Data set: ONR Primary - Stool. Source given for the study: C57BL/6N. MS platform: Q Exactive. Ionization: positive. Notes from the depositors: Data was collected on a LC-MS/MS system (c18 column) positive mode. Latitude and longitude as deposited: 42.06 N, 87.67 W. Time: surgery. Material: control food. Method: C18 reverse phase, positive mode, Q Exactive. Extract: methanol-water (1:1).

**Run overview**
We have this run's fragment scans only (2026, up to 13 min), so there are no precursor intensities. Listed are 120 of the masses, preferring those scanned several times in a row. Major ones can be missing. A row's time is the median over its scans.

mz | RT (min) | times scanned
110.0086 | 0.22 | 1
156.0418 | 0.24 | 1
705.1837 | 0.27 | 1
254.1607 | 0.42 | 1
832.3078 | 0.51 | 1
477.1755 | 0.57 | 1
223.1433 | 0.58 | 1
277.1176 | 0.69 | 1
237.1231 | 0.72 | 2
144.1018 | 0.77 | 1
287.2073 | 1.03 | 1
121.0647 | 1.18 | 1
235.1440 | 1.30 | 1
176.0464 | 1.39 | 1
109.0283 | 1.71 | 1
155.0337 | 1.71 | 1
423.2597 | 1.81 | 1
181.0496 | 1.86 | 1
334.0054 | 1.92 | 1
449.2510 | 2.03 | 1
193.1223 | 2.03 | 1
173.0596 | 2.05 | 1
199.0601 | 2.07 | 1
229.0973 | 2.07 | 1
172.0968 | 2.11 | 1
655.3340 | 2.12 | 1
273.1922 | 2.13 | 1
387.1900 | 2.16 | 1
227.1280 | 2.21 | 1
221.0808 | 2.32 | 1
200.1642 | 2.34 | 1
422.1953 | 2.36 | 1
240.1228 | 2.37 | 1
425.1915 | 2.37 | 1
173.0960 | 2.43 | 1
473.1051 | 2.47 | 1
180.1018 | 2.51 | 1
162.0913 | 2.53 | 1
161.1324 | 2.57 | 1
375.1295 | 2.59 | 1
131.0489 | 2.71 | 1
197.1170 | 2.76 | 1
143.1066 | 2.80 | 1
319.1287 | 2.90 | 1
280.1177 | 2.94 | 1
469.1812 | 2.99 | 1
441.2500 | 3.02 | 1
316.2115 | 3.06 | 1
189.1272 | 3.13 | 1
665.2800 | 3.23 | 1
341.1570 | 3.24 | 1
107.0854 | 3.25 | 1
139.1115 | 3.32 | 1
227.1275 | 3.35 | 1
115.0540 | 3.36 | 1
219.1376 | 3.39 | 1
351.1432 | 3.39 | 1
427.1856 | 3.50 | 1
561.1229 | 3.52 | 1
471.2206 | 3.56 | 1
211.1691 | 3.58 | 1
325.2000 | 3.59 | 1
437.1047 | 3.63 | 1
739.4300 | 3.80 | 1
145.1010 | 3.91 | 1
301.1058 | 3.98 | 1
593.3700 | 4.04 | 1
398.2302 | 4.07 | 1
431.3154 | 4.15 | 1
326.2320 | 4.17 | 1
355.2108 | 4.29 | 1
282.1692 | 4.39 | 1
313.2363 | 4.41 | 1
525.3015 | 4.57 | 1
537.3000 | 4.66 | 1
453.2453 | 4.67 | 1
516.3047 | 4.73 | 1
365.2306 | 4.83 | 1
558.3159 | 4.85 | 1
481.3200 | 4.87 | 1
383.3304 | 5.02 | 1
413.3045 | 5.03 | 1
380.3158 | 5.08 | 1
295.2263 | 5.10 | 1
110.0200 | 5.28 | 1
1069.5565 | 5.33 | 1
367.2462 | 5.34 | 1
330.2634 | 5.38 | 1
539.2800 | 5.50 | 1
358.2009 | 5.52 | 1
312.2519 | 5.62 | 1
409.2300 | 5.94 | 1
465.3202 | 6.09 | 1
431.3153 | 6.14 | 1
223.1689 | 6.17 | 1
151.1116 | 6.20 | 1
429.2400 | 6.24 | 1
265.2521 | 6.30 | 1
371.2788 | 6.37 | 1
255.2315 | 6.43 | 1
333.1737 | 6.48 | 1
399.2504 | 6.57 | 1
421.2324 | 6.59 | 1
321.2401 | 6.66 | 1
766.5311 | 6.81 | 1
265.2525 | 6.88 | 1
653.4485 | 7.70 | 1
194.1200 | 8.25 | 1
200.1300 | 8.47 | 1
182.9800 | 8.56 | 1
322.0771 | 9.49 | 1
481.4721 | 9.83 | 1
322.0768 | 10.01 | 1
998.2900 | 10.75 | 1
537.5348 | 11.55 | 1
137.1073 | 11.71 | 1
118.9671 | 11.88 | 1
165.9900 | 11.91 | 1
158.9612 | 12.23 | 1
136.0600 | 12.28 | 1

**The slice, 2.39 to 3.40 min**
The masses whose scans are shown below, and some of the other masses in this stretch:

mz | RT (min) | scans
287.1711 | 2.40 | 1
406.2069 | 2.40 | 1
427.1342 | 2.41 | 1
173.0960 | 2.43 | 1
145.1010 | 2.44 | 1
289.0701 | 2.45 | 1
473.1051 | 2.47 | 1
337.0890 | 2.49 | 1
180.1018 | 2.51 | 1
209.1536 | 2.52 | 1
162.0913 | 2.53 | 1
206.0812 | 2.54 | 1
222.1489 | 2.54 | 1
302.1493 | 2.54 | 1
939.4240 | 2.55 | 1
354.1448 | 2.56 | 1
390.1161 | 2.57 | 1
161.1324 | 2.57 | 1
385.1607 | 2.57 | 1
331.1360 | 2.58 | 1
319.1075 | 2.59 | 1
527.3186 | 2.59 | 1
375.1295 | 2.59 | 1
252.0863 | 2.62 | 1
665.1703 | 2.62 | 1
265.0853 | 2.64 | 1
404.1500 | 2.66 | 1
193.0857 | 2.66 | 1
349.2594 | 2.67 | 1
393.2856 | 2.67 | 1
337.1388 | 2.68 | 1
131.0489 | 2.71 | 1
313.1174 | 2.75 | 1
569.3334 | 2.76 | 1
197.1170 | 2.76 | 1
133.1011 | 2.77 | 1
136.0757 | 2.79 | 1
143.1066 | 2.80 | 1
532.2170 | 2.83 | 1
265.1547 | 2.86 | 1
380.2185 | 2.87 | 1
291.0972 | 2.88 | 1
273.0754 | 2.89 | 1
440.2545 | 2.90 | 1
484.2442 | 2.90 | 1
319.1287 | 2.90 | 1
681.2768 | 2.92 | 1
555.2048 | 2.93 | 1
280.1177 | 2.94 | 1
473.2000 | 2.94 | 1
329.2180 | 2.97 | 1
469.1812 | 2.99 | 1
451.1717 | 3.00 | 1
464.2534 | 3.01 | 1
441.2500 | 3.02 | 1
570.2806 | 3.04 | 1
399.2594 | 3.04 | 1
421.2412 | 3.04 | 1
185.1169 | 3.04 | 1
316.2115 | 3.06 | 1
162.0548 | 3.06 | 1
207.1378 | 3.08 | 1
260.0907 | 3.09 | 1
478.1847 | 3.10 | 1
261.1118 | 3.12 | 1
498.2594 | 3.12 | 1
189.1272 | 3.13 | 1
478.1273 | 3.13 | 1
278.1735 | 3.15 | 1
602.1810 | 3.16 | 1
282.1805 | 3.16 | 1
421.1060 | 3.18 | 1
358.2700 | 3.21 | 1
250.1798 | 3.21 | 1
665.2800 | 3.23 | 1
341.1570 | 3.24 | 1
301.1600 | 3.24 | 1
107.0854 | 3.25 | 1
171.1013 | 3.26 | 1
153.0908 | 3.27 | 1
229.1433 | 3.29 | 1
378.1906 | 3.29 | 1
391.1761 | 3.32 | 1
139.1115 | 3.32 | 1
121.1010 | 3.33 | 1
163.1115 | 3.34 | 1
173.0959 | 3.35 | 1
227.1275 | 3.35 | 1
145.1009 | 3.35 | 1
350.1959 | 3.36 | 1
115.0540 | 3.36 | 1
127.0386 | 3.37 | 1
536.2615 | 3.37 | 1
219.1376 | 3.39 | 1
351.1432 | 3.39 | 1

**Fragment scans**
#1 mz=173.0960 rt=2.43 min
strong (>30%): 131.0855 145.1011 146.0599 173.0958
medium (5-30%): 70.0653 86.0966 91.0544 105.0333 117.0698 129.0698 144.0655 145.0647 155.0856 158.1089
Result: Losses from the precursor: H2O to 155.0856, CO to 145.1011, C2H4 to 145.0647, C2H2O to 131.0855. Small ions: 155.0856 C12H11+, 145.1011 C11H13+, 131.0855 C10H11+, 129.0698 C10H9+, 117.0698 C9H9+, 91.0544 C7H7+.

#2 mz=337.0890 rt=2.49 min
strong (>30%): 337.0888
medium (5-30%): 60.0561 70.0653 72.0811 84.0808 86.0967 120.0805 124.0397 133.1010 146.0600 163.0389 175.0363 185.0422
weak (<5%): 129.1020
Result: Losses from the precursor: C6H10O5 to 175.0363. Small ions: 133.1010 C10H13+, 129.1020 C6H13N2O+, 124.0397 C6H6NO2+, 120.0805 C8H10N+, 86.0967 C5H12N+, 84.0808 C5H10N+, 72.0811 C4H10N+, 70.0653 C4H8N+.

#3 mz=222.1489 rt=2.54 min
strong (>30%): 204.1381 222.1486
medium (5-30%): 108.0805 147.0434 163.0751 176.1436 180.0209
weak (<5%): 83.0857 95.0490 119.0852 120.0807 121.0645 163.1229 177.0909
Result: Tentative composition C13H20NO2+. A better scan would help confirm this. Estimated probability 0.87.
Peaks:
  83.0857: C6H11+
  95.0490: C6H7O+
  108.0805: C7H10N+
  119.0852: C9H11+
  120.0807: C8H10N+
  121.0645: C8H9O+
  163.0751: C10H11O2+
  176.1436: C12H18N+
  177.0909: C11H13O2+
  204.1381: C13H18NO+
  222.1486: C13H20NO2+ (precursor)

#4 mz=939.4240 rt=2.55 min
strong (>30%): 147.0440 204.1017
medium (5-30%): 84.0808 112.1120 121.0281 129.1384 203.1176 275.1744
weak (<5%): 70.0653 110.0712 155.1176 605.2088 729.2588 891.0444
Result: Small ions: 129.1384 C7H17N2+, 112.1120 C7H14N+, 84.0808 C5H10N+.

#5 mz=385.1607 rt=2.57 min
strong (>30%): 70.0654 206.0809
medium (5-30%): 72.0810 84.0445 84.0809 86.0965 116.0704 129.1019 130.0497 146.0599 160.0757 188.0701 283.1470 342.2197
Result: Formula candidates: C18H29N2O3S2+, score 0.61; C17H25N2O8+, score 0.13. If right, neutral C18H28N2O3S2, [M+H]+. Under C18H29N2O3S2+: assigned ions: 283.1470 C14H23N2O2S+, 206.0809 C11H12NO3+, 188.0701 C11H10NO2+, 160.0757 C10H10NO+, 146.0599 C9H8NO+, 130.0497 C5H8NO3+, 129.1019 C6H13N2O+, 116.0704 C5H10NO2+, 86.0965 C5H12N+, 84.0809 C5H10N+, 84.0445 C4H6NO+, 72.0810 C4H10N+, 70.0654 C4H8N+.

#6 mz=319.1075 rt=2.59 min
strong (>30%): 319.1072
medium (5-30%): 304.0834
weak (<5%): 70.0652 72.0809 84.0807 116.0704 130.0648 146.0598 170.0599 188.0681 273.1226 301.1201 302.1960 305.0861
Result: Formula candidates: C19H15N2O3+, score 0.70. If right, neutral C19H14N2O3, [M+H]+. Under C19H15N2O3+: assigned ions: 170.0599 C11H8NO+, 146.0598 C9H8NO+.

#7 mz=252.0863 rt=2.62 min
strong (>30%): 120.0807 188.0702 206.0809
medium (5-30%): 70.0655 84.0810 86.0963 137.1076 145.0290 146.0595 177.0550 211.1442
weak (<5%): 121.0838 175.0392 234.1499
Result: [M+H]+ of C12H13NO5, probably n-carboxyacetyl-d-phenylalanine, O=C(O)CC(=O)NC(Cc1ccccc1)C(=O)O. Estimated probability 0.71.
Peaks:
  70.0655: C4H8N+
  84.0810: C5H10N+
  120.0807: C8H10N+ phenylalanine immonium
  145.0290: C9H5O2+
  146.0595: C9H8NO+
  175.0392: C10H7O3+
  177.0550: C10H9O3+
  188.0702: C11H10NO2+
  206.0809: C11H12NO3+
Candidates for C12H13NO5 [M+H]+, with the chance of each:
  n-carboxyacetyl-d-phenylalanine, O=C(O)CC(=O)NC(Cc1ccccc1)C(=O)O, p=0.71
  none of these, p=0.29

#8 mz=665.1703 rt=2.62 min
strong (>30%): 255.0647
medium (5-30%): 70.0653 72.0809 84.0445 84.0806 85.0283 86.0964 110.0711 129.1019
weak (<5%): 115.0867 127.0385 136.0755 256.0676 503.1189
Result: Small ions: 129.1019 C6H13N2O+, 110.0711 C5H8N3+, 86.0964 C5H12N+, 85.0283 C4H5O2+, 84.0806 C5H10N+, 84.0445 C4H6NO+, 72.0809 C4H10N+, 70.0653 C4H8N+.

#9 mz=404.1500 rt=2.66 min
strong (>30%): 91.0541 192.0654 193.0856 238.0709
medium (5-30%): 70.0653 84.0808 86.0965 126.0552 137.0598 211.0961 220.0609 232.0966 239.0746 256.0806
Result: Small ions: 137.0598 C8H9O2+, 126.0552 C6H8NO2+, 91.0541 C7H7+, 86.0965 C5H12N+, 84.0808 C5H10N+, 70.0653 C4H8N+.

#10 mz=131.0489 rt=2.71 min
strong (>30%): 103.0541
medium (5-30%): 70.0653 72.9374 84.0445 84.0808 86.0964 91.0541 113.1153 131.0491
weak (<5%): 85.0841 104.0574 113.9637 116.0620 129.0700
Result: Losses from the precursor: CO to 103.0541. Small ions: 103.0541 C8H7+, 91.0541 C7H7+, 84.0808 C5H10N+, 70.0653 C4H8N+.

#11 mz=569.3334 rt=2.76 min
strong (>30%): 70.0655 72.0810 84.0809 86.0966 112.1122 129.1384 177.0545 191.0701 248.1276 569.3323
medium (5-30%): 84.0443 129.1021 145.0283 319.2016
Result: C31H45N4O6+; most likely C31H44N4O6 as [M+H]+. No structure assigned. A better scan would help confirm this. Estimated probability 0.86.
Peaks:
  70.0655: C4H8N+
  72.0810: C4H10N+
  84.0443: C4H6NO+
  84.0809: C5H10N+
  86.0966: C5H12N+
  112.1122: C7H14N+
  129.1021: C6H13N2O+
  129.1384: C7H17N2+
  145.0283: C9H5O2+
  177.0545: C10H9O3+
  191.0701: C11H11O3+
  248.1276: C14H18NO3+
  319.2016: C18H27N2O3+
  569.3323: C31H45N4O6+ (precursor)

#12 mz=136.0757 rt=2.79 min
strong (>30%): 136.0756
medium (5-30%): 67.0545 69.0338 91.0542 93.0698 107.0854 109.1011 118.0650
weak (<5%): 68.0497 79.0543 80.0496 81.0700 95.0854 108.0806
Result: Composition C8H10NO+; not identified further. Estimated probability 0.99.
Peaks:
  67.0545: C5H7+
  68.0497: C4H6N+
  69.0338: C4H5O+
  79.0543: C6H7+
  80.0496: C5H6N+
  81.0700: C6H9+
  91.0542: C7H7+
  93.0698: C7H9+
  108.0806: C7H10N+
  118.0650: C8H8N+
  136.0756: C8H10NO+ (precursor)

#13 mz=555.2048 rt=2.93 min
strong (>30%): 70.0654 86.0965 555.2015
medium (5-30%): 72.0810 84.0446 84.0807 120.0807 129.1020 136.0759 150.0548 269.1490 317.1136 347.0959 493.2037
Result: Small ions: 136.0759 C8H10NO+, 129.1020 C6H13N2O+, 120.0807 C8H10N+, 86.0965 C5H12N+, 84.0807 C5H10N+, 84.0446 C4H6NO+, 72.0810 C4H10N+, 70.0654 C4H8N+.

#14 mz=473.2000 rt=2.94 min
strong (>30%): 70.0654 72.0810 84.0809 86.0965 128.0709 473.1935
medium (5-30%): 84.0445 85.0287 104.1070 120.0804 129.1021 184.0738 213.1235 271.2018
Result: Small ions: 129.1021 C6H13N2O+, 128.0709 C6H10NO2+, 120.0804 C8H10N+, 104.1070 C5H14NO+, 86.0965 C5H12N+, 85.0287 C4H5O2+, 84.0809 C5H10N+, 84.0445 C4H6NO+, 72.0810 C4H10N+, 70.0654 C4H8N+.

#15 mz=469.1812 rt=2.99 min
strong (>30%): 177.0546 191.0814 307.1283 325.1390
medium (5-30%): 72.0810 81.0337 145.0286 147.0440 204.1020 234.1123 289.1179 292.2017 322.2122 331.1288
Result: Losses from the precursor: C6H10O5 to 307.1283, C6H12O6 to 289.1179. Small ions: 81.0337 C5H5O+, 72.0810 C4H10N+.

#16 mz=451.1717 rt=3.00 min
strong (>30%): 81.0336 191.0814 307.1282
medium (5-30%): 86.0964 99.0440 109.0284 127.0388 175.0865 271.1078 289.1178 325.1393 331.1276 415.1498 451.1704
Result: Formula candidates: C21H27N2O9+, score 0.32. Small ions: 127.0388 C6H7O3+, 109.0284 C6H5O2+, 99.0440 C5H7O2+, 86.0964 C5H12N+, 81.0336 C5H5O+.

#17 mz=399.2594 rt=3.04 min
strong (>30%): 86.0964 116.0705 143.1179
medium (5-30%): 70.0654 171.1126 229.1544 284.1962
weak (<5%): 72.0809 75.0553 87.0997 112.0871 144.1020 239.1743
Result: [M+H]+ of C19H34N4O5; a weak lead is Ile-Gly-Leu-Pro, CCC(C)C(N)C(=O)NCC(=O)NC(CC(C)C)C(=O)N1CCCC1C(=O)O or something close to it. Estimated probability 0.52.
Peaks:
  70.0654: C4H8N+
  75.0553: C2H7N2O+
  86.0964: C5H12N+
  116.0705: C5H10NO2+
  143.1179: C7H15N2O+
  171.1126: C8H15N2O2+
  229.1544: C11H21N2O3+
  284.1962: C14H26N3O3+

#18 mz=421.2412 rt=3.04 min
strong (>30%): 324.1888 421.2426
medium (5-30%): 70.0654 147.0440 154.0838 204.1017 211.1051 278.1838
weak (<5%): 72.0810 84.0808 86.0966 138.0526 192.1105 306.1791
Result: Comes out with scan 17, and together they fit one molecule, C19H34N4O5, as [M+H]+ there and [M+Na]+ here. That would make the ion C19H34N4NaO5+.
Peaks:
  70.0654: C4H8N+
  72.0810: C4H10N+
  84.0808: C5H10N+
  86.0966: C5H12N+
  138.0526: C5H9NNaO2+
  147.0440: C9H7O2+
  154.0838: C6H13NNaO2+
  192.1105: C8H15N3NaO+
  204.1017: C12H14NO2+
  211.1051: C8H16N2NaO3+
  278.1838: C13H25N3NaO2+
  306.1791: C14H25N3NaO3+
  324.1888: C14H27N3NaO4+
  421.2426: C19H34N4NaO5+ (precursor)

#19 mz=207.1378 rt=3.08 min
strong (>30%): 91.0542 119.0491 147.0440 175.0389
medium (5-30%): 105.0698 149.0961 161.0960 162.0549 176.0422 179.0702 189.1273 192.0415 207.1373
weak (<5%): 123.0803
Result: Composition C13H19O2+; not identified further. A better scan would help confirm this.

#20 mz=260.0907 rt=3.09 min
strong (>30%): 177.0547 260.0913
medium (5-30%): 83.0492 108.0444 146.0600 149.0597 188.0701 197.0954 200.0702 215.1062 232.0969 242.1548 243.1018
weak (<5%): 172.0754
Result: Tentative composition C14H14NO4+. Estimated probability 0.72.
Peaks:
  83.0492: C5H7O+
  108.0444: C6H6NO+
  146.0600: C9H8NO+
  149.0597: C9H9O2+
  172.0754: C11H10NO+
  177.0547: C10H9O3+
  188.0701: C11H10NO2+
  200.0702: C12H10NO2+
  232.0969: C13H14NO3+
  260.0913: C14H14NO4+ (precursor)

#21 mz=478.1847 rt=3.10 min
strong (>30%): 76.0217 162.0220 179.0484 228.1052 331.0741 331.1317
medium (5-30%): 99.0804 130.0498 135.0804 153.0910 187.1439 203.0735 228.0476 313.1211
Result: C19H32N3O9S+; most likely C19H31N3O9S as [M+H]+. No structure assigned. Estimated probability 0.96.
Peaks:
  76.0217: C2H6NS+
  99.0804: C6H11O+
  130.0498: C5H8NO3+
  135.0804: C9H11O+
  153.0910: C9H13O2+
  162.0220: C5H8NO3S+
  187.1439: C9H19N2O2+
  203.0735: C9H15O3S+
  228.0476: C13H10NOS+
  228.1052: C11H18NO2S+
  313.1211: C14H21N2O4S+
  331.0741: C16H15N2O4S+
  331.1317: C14H23N2O5S+
Candidates for C19H31N3O9S [M+H]+, with the chance of each:
  CCCCCC(=O)C(CC(=O)O)SCC(NC(=O)CCC(N)C(=O)O)C(=O)NCC(=O)O (in silico), p=0.05
  NC(CCC(=O)NC(CSC1CC(=O)OC1CCCCCO)C(=O)NCC(=O)O)C(=O)O (in silico), p=0.04
  CCCCCC(=O)CC(SCC(NC(=O)CCC(N)C(=O)O)C(=O)NCC(=O)O)C(=O)O (in silico), p=0.03
  none of these, p=0.88

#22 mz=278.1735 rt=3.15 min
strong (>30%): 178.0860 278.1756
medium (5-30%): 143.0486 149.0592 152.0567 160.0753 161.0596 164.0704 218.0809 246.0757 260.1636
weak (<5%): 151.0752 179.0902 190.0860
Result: Composition C16H24NO3+; not identified further. Estimated probability 0.99.
Peaks:
  143.0486: C10H7O+
  149.0592: C9H9O2+
  160.0753: C10H10NO+
  161.0596: C10H9O2+
  164.0704: C9H10NO2+
  178.0860: C10H12NO2+
  190.0860: C11H12NO2+
  260.1636: C16H22NO2+
  278.1756: C16H24NO3+ (precursor)

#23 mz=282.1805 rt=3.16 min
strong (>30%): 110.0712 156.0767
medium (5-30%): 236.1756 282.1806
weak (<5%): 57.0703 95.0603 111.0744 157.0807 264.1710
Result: [M+H]+ of C14H23N3O3; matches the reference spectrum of CCCCCCCC(=O)NC(Cc1c[nH]cn1)C(=O)O. The spectrum does not separate it from His-C8:0 (CCCCCCCC(=O)NC(Cc1ncc[nH]1)C(=O)O).
Peaks:
  95.0603: C5H7N2+
  110.0712: C5H8N3+
  156.0767: C6H10N3O2+
  236.1756: C13H22N3O+
  264.1710: C14H22N3O2+
  282.1806: C14H24N3O3+ (precursor)

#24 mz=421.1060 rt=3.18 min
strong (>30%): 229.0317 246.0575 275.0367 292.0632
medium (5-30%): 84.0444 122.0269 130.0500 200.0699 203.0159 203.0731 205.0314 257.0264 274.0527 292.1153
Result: C19H21N2O7S+; most likely C19H20N2O7S as [M+H]+. No structure assigned. Estimated probability 0.87.
Peaks:
  84.0444: C4H6NO+
  122.0269: C3H8NO2S+
  130.0500: C5H8NO3+
  200.0699: C12H10NO2+
  203.0159: C11H7O2S+
  203.0731: C9H15O3S+
  205.0314: C11H9O2S+
  229.0317: C13H9O2S+
  246.0575: C13H12NO2S+
  257.0264: C14H9O3S+
  274.0527: C14H12NO3S+
  275.0367: C14H11O4S+
  292.0632: C14H14NO4S+
Candidates for C19H20N2O7S [M+H]+, with the chance of each:
  CC1=C(SCC(NC(=O)CCC(N)C(=O)O)C(=O)O)C(=O)c2ccccc2C1=O (in silico), p=0.15
  NC(CCC(=O)SCC(N=Cc1cc(O)c2ccccc2c1O)C(=O)O)C(=O)O (in silico), p=0.03
  NC(CCC(=O)NC(CSCC1=CC(=O)c2ccccc2C1=O)C(=O)O)C(=O)O (in silico), p=0.03
  none of these, p=0.79

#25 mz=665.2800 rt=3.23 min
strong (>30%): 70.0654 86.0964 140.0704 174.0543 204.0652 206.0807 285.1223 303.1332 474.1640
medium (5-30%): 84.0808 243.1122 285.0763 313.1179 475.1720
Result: C34H41N4O10+; most likely C34H40N4O10 as [M+H]+. No structure assigned. Estimated probability 0.93. Class: Tetrapyrroles and derivatives.
Peaks:
  70.0654: C4H8N+
  84.0808: C5H10N+
  86.0964: C5H12N+
  140.0704: C7H10NO2+
  174.0543: C10H8NO2+
  204.0652: C11H10NO3+
  206.0807: C11H12NO3+
  243.1122: C14H15N2O2+
  285.1223: C16H17N2O3+
  303.1332: C16H19N2O4+
  313.1179: C17H17N2O4+
  474.1640: C26H24N3O6+
  475.1720: C23H27N2O9+

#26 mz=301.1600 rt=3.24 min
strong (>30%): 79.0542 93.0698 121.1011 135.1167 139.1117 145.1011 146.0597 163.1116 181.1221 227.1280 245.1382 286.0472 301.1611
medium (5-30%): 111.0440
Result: Small ions: 163.1116 C11H15O+, 145.1011 C11H13+, 139.1117 C9H15O+, 135.1167 C10H15+, 111.0440 C6H7O2+, 93.0698 C7H9+, 79.0542 C6H7+.

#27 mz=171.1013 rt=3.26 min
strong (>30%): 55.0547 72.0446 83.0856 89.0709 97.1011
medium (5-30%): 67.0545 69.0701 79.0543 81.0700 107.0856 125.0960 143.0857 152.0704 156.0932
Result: Composition C9H15O3+; not identified further. Estimated probability 1.00.
Peaks:
  55.0547: C4H7+
  67.0545: C5H7+
  69.0701: C5H9+
  79.0543: C6H7+
  81.0700: C6H9+
  83.0856: C6H11+
  97.1011: C7H13+
  107.0856: C8H11+
  125.0960: C8H13O+

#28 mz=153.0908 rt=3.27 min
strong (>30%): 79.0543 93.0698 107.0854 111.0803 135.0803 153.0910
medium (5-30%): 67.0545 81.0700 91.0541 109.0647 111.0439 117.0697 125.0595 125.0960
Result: Composition C9H13O2+; not identified further. Estimated probability 1.00.
Peaks:
  67.0545: C5H7+
  79.0543: C6H7+
  81.0700: C6H9+
  91.0541: C7H7+
  93.0698: C7H9+
  107.0854: C8H11+
  109.0647: C7H9O+
  111.0439: C6H7O2+
  111.0803: C7H11O+
  117.0697: C9H9+
  125.0595: C7H9O2+
  125.0960: C8H13O+
  135.0803: C9H11O+
  153.0910: C9H13O2+ (precursor)

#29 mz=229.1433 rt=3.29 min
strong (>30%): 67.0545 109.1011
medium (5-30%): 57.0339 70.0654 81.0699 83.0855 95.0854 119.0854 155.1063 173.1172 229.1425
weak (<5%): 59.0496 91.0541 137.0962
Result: C12H21O4+; most likely C12H20O4 as [M+H]+. No structure assigned. Estimated probability 0.96.
Peaks:
  57.0339: C3H5O+
  59.0496: C3H7O+
  67.0545: C5H7+
  81.0699: C6H9+
  83.0855: C6H11+
  91.0541: C7H7+
  95.0854: C7H11+
  109.1011: C8H13+
  119.0854: C9H11+
  137.0962: C9H13O+
  155.1063: C9H15O2+
  173.1172: C9H17O3+
  229.1425: C12H21O4+ (precursor)

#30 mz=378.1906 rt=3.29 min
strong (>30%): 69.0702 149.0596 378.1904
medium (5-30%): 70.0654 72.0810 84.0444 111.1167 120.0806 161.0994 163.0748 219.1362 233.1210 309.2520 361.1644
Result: Tentative composition C20H28NO6+. Estimated probability 0.53.
Peaks:
  69.0702: C5H9+
  70.0654: C4H8N+
  72.0810: C4H10N+
  84.0444: C4H6NO+
  111.1167: C8H15+
  120.0806: C8H10N+
  149.0596: C9H9O2+
  163.0748: C10H11O2+
  361.1644: C20H25O6+
  378.1904: C20H28NO6+ (precursor)

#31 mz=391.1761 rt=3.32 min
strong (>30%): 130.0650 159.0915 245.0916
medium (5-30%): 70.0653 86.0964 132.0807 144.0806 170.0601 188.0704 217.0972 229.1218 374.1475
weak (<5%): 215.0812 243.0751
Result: Tentative: H-trp-trp-oh (C22H22N4O3, [M+H]+), NC(Cc1c[nH]c2ccccc12)C(=O)NC(Cc1c[nH]c2ccccc12)C(=O)O, or a close isomer.
Peaks:
  70.0653: C4H8N+
  86.0964: C5H12N+
  130.0650: C9H8N+
  132.0807: C9H10N+
  144.0806: C10H10N+
  159.0915: C10H11N2+
  170.0601: C11H8NO+
  188.0704: C11H10NO2+
  215.0812: C12H11N2O2+
  217.0972: C12H13N2O2+
  245.0916: C13H13N2O3+

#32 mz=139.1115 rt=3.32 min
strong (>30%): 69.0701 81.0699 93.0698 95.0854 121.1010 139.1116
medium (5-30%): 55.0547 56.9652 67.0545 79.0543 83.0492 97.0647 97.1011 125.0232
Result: Composition C9H15O+; not identified further. Estimated probability 1.00.
Peaks:
  55.0547: C4H7+
  67.0545: C5H7+
  69.0701: C5H9+
  79.0543: C6H7+
  81.0699: C6H9+
  83.0492: C5H7O+
  93.0698: C7H9+
  95.0854: C7H11+
  97.0647: C6H9O+
  97.1011: C7H13+
  121.1010: C9H13+
  139.1116: C9H15O+ (precursor)

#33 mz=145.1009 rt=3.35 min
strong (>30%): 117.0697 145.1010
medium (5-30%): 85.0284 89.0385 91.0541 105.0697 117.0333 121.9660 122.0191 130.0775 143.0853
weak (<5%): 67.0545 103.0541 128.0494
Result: Composition C11H13+; not identified further. Estimated probability 1.00.
Peaks:
  67.0545: C5H7+
  89.0385: C7H5+
  91.0541: C7H7+
  103.0541: C8H7+
  105.0697: C8H9+
  117.0697: C9H9+
  130.0775: C10H10+•
  145.1010: C11H13+ (precursor)
Candidates for C11H14O [M+H-H2O]+, with the chance of each:
  4-methyl-1,2,3,4-tetrahydronaphthalen-1-ol, CC1CCC(O)c2ccccc21, p=0.04
  1-methyl-3,4-dihydro-2H-naphthalen-1-ol, CC1(O)CCCc2ccccc21, p=0.04
  2,2-dimethyl-1,3-dihydroinden-1-ol, CC1(C)Cc2ccccc2C1O, p=0.03
  none of these, p=0.89

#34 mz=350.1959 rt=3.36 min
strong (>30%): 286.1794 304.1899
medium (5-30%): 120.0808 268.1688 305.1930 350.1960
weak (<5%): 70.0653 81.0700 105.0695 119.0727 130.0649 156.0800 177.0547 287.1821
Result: C19H28NO5+; most likely C19H27NO5 as [M+H]+. No structure assigned. Estimated probability 0.91.
Peaks:
  120.0808: C8H10N+
  130.0649: C9H8N+
  177.0547: C10H9O3+
  268.1688: C18H22NO+
  286.1794: C18H24NO2+
  304.1899: C18H26NO3+
  350.1960: C19H28NO5+ (precursor)

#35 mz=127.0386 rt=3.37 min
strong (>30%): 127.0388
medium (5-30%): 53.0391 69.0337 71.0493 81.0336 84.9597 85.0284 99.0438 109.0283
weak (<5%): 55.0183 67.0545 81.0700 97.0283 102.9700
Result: Composition C6H7O3+; not identified further. Estimated probability 1.00.
Peaks:
  53.0391: C4H5+
  55.0183: C3H3O+
  69.0337: C4H5O+
  71.0493: C4H7O+
  81.0336: C5H5O+
  85.0284: C4H5O2+
  97.0283: C5H5O2+
  99.0438: C5H7O2+
  109.0283: C6H5O2+
  127.0388: C6H7O3+ (precursor)

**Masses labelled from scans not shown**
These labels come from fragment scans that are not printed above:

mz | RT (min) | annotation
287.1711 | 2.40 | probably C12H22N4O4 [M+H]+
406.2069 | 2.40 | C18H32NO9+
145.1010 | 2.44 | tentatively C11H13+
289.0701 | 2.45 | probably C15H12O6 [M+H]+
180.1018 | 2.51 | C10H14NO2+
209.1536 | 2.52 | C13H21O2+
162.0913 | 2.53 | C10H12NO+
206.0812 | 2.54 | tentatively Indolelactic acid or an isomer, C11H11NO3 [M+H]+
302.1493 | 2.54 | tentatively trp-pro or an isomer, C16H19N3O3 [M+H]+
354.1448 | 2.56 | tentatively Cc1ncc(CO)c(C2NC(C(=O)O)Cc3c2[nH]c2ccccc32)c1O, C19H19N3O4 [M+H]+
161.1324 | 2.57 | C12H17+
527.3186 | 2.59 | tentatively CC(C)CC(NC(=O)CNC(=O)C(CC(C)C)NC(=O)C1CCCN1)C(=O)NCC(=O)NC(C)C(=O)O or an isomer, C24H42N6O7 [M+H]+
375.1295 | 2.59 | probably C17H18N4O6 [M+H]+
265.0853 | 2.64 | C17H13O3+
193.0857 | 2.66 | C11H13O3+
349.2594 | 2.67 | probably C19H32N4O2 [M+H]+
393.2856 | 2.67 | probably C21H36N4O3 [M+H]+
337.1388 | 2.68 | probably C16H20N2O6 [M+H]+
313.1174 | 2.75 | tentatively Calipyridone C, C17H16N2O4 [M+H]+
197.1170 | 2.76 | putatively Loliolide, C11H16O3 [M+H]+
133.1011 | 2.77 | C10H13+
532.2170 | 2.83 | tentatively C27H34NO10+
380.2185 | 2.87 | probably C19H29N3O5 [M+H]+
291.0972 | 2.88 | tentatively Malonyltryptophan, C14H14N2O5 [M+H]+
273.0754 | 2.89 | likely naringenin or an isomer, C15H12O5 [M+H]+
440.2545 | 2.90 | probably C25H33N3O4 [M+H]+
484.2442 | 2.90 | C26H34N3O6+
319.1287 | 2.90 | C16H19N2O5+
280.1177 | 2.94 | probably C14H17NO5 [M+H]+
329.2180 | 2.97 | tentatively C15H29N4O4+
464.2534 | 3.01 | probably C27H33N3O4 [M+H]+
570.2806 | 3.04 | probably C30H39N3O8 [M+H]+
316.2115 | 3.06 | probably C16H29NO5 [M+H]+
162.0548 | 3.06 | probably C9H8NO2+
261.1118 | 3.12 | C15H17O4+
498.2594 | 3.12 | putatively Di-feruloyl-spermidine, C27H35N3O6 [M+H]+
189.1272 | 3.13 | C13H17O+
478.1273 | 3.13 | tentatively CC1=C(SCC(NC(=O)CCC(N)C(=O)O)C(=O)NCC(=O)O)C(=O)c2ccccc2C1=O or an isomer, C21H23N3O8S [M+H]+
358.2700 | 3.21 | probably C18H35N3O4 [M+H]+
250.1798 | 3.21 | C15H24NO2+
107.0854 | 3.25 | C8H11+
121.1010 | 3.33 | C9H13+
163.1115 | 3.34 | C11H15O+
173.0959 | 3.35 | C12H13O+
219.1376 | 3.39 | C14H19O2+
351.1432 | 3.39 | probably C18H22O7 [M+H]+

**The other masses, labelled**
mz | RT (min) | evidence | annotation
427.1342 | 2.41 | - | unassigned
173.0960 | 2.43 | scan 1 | unassigned
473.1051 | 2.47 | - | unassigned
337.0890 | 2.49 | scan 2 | unassigned
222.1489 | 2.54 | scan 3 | tentatively C13H20NO2+
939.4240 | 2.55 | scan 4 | unassigned
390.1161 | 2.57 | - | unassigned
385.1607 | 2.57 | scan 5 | unassigned
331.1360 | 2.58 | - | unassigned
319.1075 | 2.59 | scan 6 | unassigned
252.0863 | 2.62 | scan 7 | likely n-carboxyacetyl-d-phenylalanine, C12H13NO5 [M+H]+
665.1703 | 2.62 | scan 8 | unassigned
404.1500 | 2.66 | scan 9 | unassigned
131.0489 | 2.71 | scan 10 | unassigned
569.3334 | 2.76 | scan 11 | probably C31H44N4O6 [M+H]+
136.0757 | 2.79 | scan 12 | C8H10NO+
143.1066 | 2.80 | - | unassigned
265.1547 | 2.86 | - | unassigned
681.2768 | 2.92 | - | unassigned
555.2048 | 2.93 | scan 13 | unassigned
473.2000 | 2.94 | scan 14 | unassigned
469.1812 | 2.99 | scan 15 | unassigned
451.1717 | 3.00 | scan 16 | unassigned
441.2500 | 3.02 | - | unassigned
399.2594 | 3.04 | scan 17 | tentatively Ile-Gly-Leu-Pro or an isomer, C19H34N4O5 [M+H]+
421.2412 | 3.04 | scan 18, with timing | probably [M+Na]+ of the molecule that gives 399.2594 (tentatively Ile-Gly-Leu-Pro or an isomer)
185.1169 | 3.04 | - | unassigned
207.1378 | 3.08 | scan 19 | probably C13H19O2+
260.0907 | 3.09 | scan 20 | tentatively C14H14NO4+
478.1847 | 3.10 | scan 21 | probably C19H31N3O9S [M+H]+
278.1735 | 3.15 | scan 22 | C16H24NO3+
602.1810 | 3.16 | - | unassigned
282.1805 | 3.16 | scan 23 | putatively CCCCCCCC(=O)NC(Cc1c[nH]cn1)C(=O)O or an isomer, C14H23N3O3 [M+H]+
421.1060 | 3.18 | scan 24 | probably C19H20N2O7S [M+H]+
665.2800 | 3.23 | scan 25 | probably C34H40N4O10 [M+H]+
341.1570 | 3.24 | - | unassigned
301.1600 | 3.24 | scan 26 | unassigned
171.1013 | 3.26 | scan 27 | C9H15O3+
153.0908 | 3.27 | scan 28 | C9H13O2+
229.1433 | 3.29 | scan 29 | probably C12H20O4 [M+H]+
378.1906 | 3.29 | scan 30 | tentatively C20H28NO6+
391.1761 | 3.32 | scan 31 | tentatively H-trp-trp-oh or an isomer, C22H22N4O3 [M+H]+
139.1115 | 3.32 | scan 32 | C9H15O+
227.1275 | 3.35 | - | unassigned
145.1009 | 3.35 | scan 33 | C11H13+
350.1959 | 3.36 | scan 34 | probably C19H27NO5 [M+H]+
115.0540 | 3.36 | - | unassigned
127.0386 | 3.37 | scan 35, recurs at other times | C6H7O3+ (perhaps background, or a peak's tail)
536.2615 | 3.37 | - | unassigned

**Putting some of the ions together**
- At 3.04 min, 2 masses probably come from one molecule, tentatively Ile-Gly-Leu-Pro or an isomer (C19H34N4O5): 399.2594 [M+H]+ and 421.2412 [M+Na]+.